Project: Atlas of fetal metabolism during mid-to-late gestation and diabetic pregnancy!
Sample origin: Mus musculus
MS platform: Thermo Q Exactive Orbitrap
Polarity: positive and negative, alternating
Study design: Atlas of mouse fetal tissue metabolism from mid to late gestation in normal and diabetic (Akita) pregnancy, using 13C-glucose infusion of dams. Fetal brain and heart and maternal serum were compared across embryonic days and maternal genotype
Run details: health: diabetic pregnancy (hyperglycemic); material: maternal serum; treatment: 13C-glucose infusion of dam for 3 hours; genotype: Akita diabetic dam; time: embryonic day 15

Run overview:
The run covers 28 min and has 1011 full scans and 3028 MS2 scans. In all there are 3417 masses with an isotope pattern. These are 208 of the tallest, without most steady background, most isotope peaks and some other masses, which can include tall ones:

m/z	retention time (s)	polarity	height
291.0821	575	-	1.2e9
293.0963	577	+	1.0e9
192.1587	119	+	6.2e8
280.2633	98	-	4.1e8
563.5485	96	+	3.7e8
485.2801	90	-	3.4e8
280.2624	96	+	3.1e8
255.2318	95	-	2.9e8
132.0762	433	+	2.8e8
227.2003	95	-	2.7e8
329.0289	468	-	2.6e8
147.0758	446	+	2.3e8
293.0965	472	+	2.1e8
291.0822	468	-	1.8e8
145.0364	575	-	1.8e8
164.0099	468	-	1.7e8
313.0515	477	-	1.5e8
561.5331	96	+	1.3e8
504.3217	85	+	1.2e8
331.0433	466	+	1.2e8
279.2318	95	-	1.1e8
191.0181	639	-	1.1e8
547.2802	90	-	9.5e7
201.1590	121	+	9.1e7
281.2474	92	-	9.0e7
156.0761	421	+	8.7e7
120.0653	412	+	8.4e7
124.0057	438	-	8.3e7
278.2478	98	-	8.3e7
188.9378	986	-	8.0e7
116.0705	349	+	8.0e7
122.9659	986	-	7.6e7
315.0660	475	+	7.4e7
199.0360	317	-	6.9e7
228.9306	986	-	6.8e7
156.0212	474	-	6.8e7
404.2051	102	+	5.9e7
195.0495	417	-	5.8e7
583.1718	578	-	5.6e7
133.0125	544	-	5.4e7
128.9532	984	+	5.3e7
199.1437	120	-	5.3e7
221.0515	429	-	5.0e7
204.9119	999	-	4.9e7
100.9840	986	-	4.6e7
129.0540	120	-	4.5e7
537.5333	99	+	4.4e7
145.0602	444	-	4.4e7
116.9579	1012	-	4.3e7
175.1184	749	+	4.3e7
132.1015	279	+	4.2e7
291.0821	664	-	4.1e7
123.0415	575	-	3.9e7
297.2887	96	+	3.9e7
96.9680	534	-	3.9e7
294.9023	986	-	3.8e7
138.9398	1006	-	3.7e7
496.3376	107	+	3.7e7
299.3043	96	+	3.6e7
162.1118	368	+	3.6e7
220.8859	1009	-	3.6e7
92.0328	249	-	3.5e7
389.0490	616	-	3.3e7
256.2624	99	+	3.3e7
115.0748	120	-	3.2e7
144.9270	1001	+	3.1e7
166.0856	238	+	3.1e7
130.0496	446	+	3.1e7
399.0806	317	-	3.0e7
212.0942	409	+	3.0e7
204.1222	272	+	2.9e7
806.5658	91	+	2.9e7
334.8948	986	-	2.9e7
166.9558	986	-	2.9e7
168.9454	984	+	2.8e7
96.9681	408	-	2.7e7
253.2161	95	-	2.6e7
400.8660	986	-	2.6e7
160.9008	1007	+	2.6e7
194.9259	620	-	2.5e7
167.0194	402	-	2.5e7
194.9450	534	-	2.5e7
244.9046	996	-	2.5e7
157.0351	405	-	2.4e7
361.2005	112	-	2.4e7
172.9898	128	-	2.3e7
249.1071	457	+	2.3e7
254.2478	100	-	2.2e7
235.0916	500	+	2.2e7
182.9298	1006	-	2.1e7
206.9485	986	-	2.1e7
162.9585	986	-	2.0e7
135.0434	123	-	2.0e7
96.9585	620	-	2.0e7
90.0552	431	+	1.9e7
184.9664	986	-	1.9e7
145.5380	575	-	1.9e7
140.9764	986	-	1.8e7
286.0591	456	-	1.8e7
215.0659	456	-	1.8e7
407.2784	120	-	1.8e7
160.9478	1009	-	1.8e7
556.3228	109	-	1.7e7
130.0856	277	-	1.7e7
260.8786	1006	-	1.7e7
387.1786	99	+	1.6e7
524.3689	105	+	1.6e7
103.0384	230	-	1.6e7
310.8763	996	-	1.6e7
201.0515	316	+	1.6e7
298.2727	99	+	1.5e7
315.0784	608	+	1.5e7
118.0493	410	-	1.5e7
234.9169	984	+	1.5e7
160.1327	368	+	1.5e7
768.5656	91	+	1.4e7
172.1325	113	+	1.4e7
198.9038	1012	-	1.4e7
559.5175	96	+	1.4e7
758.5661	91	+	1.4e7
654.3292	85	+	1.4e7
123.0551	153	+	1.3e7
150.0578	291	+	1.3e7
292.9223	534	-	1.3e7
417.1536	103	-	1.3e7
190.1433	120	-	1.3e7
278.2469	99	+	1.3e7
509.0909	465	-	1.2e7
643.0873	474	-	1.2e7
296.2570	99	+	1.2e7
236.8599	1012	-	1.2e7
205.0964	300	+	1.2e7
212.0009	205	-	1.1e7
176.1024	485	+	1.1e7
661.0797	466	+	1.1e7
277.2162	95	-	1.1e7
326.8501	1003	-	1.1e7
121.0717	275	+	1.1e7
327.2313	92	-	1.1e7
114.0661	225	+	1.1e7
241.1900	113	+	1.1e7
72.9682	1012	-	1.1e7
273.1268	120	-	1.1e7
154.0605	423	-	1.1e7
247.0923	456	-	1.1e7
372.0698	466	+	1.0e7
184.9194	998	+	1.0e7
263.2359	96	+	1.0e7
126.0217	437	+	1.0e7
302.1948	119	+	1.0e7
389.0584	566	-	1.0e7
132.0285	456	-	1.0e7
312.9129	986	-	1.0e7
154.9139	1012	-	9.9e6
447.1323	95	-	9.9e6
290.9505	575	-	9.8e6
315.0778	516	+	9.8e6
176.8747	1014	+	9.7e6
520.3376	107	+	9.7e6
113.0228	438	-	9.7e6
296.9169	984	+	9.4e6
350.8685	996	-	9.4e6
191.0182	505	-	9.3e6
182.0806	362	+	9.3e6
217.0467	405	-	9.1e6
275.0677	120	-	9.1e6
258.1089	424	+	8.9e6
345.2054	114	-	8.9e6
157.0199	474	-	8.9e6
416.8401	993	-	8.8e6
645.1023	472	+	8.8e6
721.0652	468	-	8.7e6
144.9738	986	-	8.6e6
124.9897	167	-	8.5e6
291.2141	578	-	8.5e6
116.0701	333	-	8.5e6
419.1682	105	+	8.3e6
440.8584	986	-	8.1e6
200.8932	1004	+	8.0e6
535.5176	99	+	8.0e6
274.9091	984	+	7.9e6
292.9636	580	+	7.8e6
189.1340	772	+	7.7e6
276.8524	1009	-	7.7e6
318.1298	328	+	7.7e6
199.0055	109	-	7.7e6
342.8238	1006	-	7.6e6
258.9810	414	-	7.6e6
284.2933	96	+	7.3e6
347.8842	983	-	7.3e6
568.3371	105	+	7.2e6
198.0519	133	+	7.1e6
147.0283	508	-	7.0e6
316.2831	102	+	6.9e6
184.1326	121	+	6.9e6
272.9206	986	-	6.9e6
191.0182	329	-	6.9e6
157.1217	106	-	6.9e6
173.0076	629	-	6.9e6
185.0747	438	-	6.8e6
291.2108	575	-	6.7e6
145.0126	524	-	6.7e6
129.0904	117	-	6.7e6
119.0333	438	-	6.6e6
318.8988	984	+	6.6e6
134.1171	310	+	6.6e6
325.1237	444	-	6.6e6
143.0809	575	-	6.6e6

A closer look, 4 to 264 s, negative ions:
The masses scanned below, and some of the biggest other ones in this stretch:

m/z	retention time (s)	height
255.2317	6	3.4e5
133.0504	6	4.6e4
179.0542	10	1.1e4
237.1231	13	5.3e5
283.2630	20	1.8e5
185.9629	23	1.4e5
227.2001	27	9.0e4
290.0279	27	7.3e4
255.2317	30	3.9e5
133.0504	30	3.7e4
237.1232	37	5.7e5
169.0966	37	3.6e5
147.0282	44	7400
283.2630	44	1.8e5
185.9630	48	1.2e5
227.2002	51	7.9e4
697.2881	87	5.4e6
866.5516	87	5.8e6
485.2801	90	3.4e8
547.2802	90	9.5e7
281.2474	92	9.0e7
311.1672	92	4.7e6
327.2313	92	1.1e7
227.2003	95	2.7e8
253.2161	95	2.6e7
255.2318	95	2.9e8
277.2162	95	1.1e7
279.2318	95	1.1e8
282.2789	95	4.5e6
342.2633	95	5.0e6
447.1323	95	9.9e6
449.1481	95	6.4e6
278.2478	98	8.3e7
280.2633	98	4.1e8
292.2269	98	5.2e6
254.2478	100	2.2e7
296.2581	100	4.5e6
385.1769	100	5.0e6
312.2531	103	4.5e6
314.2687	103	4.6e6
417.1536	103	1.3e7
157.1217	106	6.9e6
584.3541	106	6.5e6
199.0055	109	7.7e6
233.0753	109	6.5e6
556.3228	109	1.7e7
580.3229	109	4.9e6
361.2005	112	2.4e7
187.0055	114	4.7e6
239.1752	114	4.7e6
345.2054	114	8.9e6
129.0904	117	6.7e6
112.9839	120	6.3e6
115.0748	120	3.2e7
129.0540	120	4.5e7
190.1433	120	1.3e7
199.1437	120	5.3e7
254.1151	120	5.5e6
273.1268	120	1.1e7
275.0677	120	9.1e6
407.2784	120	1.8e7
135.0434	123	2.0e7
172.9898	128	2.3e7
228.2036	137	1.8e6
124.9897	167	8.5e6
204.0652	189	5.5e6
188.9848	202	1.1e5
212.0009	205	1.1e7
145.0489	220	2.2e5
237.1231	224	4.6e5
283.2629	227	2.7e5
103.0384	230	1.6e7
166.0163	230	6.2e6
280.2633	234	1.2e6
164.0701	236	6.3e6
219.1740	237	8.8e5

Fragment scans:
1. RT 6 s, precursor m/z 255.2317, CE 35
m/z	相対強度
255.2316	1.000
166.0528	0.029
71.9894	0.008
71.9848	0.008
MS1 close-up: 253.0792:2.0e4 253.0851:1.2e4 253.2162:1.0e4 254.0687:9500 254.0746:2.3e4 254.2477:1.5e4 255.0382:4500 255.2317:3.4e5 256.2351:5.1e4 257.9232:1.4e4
Ion formula probably C16H31O2-.

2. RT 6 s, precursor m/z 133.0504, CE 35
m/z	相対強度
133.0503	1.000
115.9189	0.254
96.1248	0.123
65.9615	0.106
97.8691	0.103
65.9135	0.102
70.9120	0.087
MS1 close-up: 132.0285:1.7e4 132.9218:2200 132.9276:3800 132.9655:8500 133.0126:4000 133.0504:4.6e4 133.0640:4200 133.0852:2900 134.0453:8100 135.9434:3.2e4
Ion formula probably C5H9O4-.

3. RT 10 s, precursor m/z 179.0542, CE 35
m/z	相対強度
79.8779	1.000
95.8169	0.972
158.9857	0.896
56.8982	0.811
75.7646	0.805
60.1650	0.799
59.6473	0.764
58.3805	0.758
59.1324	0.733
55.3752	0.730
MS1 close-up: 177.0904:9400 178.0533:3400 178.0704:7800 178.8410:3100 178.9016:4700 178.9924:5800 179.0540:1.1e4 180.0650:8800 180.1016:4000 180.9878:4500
Ion formula probably C6H11O6-. This ion alone may not settle the call. Much of the strong signal is not assigned to this ion. The spectrum may be mixed.

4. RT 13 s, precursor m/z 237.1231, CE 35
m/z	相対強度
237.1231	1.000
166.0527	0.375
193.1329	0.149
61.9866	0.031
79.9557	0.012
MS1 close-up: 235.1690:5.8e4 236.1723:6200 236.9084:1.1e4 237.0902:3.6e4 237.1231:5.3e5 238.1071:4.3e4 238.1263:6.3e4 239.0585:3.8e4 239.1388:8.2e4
Ion formula probably C12H17N2O3-. A better scan would help confirm this.

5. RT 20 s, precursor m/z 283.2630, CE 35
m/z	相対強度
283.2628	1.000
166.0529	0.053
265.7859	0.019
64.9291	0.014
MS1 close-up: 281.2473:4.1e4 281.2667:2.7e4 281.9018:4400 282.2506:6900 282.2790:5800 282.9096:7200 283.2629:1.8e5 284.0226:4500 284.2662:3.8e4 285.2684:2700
Ion formula probably C18H35O2-.

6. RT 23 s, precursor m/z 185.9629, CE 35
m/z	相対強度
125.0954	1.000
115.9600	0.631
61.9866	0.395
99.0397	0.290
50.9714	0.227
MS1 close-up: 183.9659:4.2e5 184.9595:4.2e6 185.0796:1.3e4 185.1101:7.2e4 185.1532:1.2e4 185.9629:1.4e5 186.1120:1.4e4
Reads as inorganic or metal-containing ion. A better scan would help confirm this.

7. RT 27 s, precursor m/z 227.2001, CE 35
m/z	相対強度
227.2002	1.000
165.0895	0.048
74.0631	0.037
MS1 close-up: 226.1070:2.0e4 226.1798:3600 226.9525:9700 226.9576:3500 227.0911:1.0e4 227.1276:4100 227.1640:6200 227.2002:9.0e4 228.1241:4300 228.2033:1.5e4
Ion formula probably C14H27O2-. A better scan would help confirm this.

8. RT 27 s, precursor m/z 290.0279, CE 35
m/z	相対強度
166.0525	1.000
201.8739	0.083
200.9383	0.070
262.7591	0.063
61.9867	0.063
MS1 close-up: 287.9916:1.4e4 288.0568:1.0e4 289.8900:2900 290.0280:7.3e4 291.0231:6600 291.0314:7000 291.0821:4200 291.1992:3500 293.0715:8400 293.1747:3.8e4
Tentative formulas, best first: C13H13BrN3- 0.53. Top candidate: [M-H]- of C13H14BrN3. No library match.

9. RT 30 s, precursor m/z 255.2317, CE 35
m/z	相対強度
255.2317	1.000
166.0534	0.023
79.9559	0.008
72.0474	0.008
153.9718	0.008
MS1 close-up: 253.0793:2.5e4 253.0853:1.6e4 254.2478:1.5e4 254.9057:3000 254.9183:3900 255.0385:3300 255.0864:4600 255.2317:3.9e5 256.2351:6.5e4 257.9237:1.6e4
Composition C16H31O2-; not identified further.

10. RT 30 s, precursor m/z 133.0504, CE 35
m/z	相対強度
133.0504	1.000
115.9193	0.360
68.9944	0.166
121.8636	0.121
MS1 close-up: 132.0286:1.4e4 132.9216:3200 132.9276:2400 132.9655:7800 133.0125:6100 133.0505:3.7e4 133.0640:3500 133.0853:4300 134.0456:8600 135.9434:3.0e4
Ion formula probably C5H9O4-.

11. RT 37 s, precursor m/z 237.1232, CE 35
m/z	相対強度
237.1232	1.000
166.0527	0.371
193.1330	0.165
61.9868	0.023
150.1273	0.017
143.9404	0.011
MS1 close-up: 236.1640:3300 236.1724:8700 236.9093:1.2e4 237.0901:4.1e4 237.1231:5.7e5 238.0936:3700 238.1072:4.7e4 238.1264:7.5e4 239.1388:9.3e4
Ion formula probably C12H17N2O3-.

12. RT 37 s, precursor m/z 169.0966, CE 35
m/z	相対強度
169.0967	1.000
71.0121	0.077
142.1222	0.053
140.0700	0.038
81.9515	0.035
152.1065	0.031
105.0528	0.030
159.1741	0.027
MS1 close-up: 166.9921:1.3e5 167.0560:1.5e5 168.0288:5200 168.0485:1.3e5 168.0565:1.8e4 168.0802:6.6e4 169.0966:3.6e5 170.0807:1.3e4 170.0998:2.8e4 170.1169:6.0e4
Composition C8H13N2O2-; not identified further. A better scan would help confirm this.

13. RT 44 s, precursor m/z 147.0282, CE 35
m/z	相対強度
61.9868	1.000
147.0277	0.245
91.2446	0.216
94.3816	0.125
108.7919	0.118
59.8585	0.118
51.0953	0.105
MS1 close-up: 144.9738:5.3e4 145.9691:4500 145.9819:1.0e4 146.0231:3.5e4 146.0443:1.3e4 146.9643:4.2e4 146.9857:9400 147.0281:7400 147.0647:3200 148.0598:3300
Ion formula probably C5H7O5-. A better scan would help confirm this. Much of the strong signal is not assigned to this ion. The spectrum may be mixed.

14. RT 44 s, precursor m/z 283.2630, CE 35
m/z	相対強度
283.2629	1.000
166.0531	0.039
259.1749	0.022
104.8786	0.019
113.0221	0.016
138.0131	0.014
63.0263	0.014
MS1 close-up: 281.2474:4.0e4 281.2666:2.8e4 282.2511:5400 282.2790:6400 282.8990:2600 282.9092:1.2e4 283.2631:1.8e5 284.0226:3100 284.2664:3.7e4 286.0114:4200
Ion formula probably C18H35O2-.

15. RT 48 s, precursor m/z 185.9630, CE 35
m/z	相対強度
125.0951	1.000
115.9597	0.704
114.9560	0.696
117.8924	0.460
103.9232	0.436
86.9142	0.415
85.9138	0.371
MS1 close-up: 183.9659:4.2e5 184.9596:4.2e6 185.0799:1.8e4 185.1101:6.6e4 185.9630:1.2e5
Reads as inorganic or metal-containing ion. A better scan would help confirm this.

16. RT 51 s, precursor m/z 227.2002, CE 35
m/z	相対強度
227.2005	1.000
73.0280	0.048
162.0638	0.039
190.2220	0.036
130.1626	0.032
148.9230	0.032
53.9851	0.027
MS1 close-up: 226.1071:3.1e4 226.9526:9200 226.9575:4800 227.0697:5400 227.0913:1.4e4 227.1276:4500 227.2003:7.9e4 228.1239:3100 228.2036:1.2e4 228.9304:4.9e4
Ion formula probably C14H27O2-.

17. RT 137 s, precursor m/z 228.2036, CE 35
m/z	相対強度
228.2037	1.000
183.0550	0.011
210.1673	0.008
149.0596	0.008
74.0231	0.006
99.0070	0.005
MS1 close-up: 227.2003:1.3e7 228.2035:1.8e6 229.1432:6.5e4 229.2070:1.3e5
Ion formula probably C14H27O2-. What was isolated is the M+1 isotope of that ion.

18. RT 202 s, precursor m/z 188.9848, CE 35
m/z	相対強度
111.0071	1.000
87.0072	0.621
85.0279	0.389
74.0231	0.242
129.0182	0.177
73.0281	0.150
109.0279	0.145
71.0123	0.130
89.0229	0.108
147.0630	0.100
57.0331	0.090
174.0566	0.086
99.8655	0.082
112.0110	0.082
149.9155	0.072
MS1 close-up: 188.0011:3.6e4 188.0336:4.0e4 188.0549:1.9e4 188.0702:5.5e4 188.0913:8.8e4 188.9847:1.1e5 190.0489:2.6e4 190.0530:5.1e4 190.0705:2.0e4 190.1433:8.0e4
Ion formula probably C6H5O5S-. This spectrum alone may not be enough to confirm it. Much of the strong signal is not assigned to this ion.

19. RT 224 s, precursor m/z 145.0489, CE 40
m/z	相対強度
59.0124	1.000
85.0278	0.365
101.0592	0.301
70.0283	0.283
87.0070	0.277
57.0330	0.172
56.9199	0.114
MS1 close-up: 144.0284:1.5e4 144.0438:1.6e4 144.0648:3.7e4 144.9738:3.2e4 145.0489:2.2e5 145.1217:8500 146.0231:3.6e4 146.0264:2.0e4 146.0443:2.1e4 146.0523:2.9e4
Losses from the precursor: CO2 to 101.0592, C2H4O2 to 85.0278. No confident formula. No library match.

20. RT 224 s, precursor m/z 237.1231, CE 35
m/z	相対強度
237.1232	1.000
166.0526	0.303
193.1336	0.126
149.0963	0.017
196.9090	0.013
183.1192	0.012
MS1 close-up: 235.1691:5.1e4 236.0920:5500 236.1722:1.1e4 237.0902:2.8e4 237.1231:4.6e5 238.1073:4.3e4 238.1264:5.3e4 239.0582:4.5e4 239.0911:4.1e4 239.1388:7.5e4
Ion formula probably C12H17N2O3-.

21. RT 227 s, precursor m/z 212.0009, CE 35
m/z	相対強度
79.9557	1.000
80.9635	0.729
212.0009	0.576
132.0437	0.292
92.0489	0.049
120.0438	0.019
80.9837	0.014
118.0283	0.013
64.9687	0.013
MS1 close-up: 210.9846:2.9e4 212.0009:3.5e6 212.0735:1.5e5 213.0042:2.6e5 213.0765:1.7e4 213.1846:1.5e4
Composition C8H6NO4S-; not identified further. A better scan would help confirm this. Much of the strong signal is not assigned to this ion.

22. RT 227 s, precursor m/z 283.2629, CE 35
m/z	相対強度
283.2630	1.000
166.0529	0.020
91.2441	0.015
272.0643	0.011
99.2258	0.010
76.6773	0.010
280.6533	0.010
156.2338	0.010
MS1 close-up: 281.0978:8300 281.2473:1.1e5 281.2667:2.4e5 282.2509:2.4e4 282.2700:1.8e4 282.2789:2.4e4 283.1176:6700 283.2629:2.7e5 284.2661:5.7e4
Composition C18H35O2-; not identified further. A better scan would help confirm this.

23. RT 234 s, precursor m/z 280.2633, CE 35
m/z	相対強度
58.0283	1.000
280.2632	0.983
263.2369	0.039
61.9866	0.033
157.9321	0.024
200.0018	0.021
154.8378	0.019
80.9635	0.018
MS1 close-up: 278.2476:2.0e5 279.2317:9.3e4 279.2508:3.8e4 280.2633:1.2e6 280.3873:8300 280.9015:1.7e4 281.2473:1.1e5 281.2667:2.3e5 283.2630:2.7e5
Composition C18H34NO-; not identified further.

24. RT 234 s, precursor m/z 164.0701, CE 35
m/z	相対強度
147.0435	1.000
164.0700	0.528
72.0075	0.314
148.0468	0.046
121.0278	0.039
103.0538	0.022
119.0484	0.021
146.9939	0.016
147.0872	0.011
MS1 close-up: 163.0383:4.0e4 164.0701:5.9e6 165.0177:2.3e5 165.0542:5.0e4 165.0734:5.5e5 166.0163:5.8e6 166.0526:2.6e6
Composition C9H10NO2-; not identified further. A better scan would help confirm this.

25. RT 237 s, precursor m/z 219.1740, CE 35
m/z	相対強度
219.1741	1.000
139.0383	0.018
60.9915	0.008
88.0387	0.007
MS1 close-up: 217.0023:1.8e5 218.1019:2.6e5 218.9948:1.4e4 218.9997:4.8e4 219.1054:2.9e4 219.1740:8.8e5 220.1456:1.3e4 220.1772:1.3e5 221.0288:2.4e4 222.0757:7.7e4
Ion formula probably C15H23O-. A better scan would help confirm this.

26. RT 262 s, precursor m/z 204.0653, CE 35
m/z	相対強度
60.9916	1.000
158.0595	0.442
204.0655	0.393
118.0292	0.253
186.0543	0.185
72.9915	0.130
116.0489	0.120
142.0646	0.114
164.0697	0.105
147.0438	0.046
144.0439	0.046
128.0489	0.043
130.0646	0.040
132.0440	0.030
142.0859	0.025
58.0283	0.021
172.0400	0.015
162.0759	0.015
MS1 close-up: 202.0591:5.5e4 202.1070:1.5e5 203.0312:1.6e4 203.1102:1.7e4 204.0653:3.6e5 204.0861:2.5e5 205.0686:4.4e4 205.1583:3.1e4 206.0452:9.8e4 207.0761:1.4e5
Composition C11H10NO3-; not identified further.

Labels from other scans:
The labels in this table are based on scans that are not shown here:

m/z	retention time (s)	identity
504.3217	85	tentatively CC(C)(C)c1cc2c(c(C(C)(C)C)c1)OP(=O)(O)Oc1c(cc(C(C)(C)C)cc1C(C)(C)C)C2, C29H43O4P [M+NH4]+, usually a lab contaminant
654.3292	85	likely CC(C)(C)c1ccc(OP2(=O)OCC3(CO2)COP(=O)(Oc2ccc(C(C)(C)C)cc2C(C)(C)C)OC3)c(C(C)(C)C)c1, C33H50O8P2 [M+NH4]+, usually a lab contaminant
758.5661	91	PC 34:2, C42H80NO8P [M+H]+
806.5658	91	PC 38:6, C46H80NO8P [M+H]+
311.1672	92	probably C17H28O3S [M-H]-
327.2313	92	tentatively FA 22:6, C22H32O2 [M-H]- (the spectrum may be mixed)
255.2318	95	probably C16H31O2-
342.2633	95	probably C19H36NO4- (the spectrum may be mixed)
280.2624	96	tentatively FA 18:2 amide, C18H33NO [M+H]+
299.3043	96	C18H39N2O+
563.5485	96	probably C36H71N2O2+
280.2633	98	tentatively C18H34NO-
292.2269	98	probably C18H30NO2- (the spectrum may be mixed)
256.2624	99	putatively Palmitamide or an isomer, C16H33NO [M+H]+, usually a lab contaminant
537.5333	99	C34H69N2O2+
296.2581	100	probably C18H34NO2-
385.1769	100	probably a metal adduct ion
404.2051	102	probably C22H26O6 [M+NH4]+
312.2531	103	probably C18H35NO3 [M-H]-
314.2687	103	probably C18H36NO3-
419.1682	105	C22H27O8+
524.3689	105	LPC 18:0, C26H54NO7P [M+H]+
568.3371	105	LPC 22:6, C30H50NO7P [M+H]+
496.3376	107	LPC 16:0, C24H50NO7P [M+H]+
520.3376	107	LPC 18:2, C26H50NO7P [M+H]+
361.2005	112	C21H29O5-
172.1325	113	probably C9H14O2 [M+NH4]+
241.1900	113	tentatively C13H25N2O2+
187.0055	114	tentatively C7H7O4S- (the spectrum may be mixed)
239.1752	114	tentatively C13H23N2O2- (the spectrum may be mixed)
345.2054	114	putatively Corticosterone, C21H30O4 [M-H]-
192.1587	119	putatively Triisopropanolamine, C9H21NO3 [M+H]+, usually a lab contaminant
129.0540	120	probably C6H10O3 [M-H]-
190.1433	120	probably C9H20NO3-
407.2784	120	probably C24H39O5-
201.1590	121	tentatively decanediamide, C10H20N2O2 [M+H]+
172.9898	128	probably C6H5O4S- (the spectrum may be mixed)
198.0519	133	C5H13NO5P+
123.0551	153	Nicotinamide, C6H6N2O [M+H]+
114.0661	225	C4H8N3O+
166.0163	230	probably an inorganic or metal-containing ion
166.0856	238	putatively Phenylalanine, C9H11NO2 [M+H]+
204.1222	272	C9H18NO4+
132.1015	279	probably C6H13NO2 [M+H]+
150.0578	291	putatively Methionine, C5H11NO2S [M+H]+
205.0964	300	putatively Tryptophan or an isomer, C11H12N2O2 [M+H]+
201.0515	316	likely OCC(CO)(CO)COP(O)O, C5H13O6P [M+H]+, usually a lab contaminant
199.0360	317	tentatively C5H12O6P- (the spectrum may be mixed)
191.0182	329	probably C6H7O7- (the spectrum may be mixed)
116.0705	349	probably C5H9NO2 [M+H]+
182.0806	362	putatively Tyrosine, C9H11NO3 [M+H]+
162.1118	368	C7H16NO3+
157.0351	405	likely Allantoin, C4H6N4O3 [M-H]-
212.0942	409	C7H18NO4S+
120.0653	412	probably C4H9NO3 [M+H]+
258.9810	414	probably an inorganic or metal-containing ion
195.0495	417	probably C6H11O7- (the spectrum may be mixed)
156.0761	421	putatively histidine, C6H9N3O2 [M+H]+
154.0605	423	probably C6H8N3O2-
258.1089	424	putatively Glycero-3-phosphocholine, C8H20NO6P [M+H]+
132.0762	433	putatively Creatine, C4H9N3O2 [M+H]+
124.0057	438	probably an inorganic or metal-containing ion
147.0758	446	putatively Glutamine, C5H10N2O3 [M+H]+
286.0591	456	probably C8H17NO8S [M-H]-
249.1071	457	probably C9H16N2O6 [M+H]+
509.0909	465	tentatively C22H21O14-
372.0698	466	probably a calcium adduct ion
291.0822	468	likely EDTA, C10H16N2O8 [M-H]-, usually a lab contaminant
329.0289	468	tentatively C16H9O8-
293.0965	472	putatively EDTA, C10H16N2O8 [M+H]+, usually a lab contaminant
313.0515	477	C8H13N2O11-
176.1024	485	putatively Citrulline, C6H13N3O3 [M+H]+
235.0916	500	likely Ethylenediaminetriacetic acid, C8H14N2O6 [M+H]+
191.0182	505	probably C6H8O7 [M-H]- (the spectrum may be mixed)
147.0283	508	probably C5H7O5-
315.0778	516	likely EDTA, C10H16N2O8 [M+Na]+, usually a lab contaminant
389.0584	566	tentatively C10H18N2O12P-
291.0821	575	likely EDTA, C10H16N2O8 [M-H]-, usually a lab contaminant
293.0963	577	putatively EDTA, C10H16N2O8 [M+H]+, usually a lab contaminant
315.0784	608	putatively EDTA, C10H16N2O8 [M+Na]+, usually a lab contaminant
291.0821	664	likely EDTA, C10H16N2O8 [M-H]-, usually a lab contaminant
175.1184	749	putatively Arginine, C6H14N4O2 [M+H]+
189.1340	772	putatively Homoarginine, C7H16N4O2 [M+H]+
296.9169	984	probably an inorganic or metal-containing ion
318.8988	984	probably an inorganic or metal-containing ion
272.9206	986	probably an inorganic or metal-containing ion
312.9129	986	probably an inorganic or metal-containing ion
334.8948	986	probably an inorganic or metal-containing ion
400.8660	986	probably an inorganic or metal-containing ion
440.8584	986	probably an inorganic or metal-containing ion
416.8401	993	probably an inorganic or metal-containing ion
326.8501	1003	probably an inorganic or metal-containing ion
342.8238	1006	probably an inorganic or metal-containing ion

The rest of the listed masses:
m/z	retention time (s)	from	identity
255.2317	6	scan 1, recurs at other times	tentatively C16H31O2- (perhaps background, or a peak's tail)
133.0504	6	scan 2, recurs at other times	tentatively C5H9O4- (perhaps background, or a peak's tail)
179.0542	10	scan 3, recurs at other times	tentatively C6H11O6- (the spectrum may be mixed) (perhaps background, or a peak's tail)
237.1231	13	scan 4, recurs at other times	tentatively C12H17N2O3- (perhaps background, or a peak's tail)
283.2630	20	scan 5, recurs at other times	tentatively C18H35O2- (perhaps background, or a peak's tail)
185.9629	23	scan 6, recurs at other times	probably an inorganic or metal-containing ion (perhaps background, or a peak's tail)
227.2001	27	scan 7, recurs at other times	tentatively C14H27O2- (perhaps background, or a peak's tail)
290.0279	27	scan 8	unknown
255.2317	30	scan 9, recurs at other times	probably C16H31O2- (perhaps background, or a peak's tail)
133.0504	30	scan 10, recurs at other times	tentatively C5H9O4- (perhaps background, or a peak's tail)
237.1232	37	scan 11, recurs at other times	tentatively C12H17N2O3- (perhaps background, or a peak's tail)
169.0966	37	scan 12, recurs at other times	probably C8H13N2O2- (perhaps background, or a peak's tail)
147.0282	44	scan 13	tentatively C5H7O5- (the spectrum may be mixed)
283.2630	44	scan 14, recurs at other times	tentatively C18H35O2- (perhaps background, or a peak's tail)
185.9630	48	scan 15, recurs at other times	probably an inorganic or metal-containing ion (perhaps background, or a peak's tail)
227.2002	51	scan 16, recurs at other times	tentatively C14H27O2- (perhaps background, or a peak's tail)
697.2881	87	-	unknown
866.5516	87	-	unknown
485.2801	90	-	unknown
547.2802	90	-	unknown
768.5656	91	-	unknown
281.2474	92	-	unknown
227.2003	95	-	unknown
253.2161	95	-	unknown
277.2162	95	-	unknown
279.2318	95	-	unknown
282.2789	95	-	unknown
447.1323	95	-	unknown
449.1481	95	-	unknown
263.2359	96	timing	probably [M+H-NH3]+ of the molecule that gives 280.2624 (tentatively FA 18:2 amide)
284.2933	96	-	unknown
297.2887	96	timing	probably [M+NH4]+ of the molecule that gives 280.2624 (tentatively FA 18:2 amide)
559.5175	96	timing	probably [2M+H]+ of the molecule that gives 280.2624 (tentatively FA 18:2 amide)
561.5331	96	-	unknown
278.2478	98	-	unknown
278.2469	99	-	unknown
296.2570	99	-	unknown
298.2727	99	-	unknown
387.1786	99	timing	probably [M+H]+ of the molecule that gives 404.2051 (C22H26O6)
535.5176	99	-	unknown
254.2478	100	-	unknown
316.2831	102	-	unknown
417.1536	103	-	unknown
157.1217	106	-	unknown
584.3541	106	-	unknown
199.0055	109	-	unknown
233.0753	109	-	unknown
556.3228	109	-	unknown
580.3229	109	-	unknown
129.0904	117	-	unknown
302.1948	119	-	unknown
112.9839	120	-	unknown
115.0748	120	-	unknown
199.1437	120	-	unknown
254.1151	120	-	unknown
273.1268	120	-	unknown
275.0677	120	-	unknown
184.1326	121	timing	probably [M+H-NH3]+ of the molecule that gives 201.1590 (tentatively decanediamide)
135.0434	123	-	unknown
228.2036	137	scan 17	perhaps an isotope peak of C14H27O2-
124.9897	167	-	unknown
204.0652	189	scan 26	probably C11H10NO3-
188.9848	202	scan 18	tentatively C6H5O5S- (the spectrum may be mixed)
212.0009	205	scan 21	probably C8H6NO4S- (the spectrum may be mixed)
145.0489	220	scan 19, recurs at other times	unknown (perhaps background, or a peak's tail)
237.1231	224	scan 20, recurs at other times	tentatively C12H17N2O3- (perhaps background, or a peak's tail)
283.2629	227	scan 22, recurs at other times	probably C18H35O2- (perhaps background, or a peak's tail)
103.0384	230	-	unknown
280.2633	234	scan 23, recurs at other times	probably C18H34NO- (perhaps background, or a peak's tail)
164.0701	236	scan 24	probably C9H10NO2-
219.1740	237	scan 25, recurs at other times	tentatively C15H23O- (perhaps background, or a peak's tail)
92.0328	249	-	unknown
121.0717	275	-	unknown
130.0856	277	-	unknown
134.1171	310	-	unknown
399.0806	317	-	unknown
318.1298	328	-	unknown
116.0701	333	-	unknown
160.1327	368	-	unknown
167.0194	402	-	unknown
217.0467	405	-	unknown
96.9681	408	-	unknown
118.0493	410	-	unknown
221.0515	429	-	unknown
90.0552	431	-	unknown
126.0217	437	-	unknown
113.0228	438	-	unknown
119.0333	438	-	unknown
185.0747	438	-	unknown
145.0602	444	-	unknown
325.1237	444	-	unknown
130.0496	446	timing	probably [M+H-NH3]+ of the molecule that gives 147.0758 (putatively Glutamine)
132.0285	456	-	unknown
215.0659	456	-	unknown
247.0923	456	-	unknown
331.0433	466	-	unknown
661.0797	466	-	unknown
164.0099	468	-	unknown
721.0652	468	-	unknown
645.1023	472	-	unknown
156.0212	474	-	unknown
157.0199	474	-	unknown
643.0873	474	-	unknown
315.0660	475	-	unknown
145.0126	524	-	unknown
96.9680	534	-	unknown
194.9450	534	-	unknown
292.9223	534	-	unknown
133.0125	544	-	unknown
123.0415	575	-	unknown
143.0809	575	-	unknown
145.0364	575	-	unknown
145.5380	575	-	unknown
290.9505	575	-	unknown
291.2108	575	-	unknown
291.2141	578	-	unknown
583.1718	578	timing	probably [2M-H]- of the molecule that gives 291.0821 (likely EDTA), usually a lab contaminant
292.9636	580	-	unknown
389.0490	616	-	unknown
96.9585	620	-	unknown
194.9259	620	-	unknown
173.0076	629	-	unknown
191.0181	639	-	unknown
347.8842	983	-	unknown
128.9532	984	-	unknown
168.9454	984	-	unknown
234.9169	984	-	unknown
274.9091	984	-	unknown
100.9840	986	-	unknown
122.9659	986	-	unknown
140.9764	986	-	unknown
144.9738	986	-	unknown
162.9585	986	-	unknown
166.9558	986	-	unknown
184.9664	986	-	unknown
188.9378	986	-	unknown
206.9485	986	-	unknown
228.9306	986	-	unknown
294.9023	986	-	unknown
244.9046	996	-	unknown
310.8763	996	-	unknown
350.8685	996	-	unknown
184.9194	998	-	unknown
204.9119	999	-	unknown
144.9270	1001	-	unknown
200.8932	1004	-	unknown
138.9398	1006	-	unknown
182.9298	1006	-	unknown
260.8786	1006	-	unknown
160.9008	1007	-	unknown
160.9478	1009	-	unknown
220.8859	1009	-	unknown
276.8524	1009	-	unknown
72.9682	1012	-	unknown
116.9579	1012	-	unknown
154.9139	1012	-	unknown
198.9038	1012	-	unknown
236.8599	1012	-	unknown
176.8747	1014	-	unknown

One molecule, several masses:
- At 96 s, 4 masses probably come from one molecule, tentatively FA 18:2 amide (C18H33NO): 280.2624 [M+H]+, 297.2887 [M+NH4]+, 559.5175 [2M+H]+ and 263.2359 [M+H-NH3]+.
- At 102 s, 2 masses probably come from one molecule, C22H26O6: 404.2051 [M+NH4]+ and 387.1786 [M+H]+.
- At 121 s, 2 masses probably come from one molecule, tentatively decanediamide (C10H20N2O2): 201.1590 [M+H]+ and 184.1326 [M+H-NH3]+.
- At 446 s, 2 masses probably come from one molecule, putatively Glutamine (C5H10N2O3): 147.0758 [M+H]+ and 130.0496 [M+H-NH3]+.
- At 575 s, 2 masses probably come from one molecule, likely EDTA (C10H16N2O8), usually a lab contaminant: 291.0821 [M-H]- and 583.1718 [2M-H]-.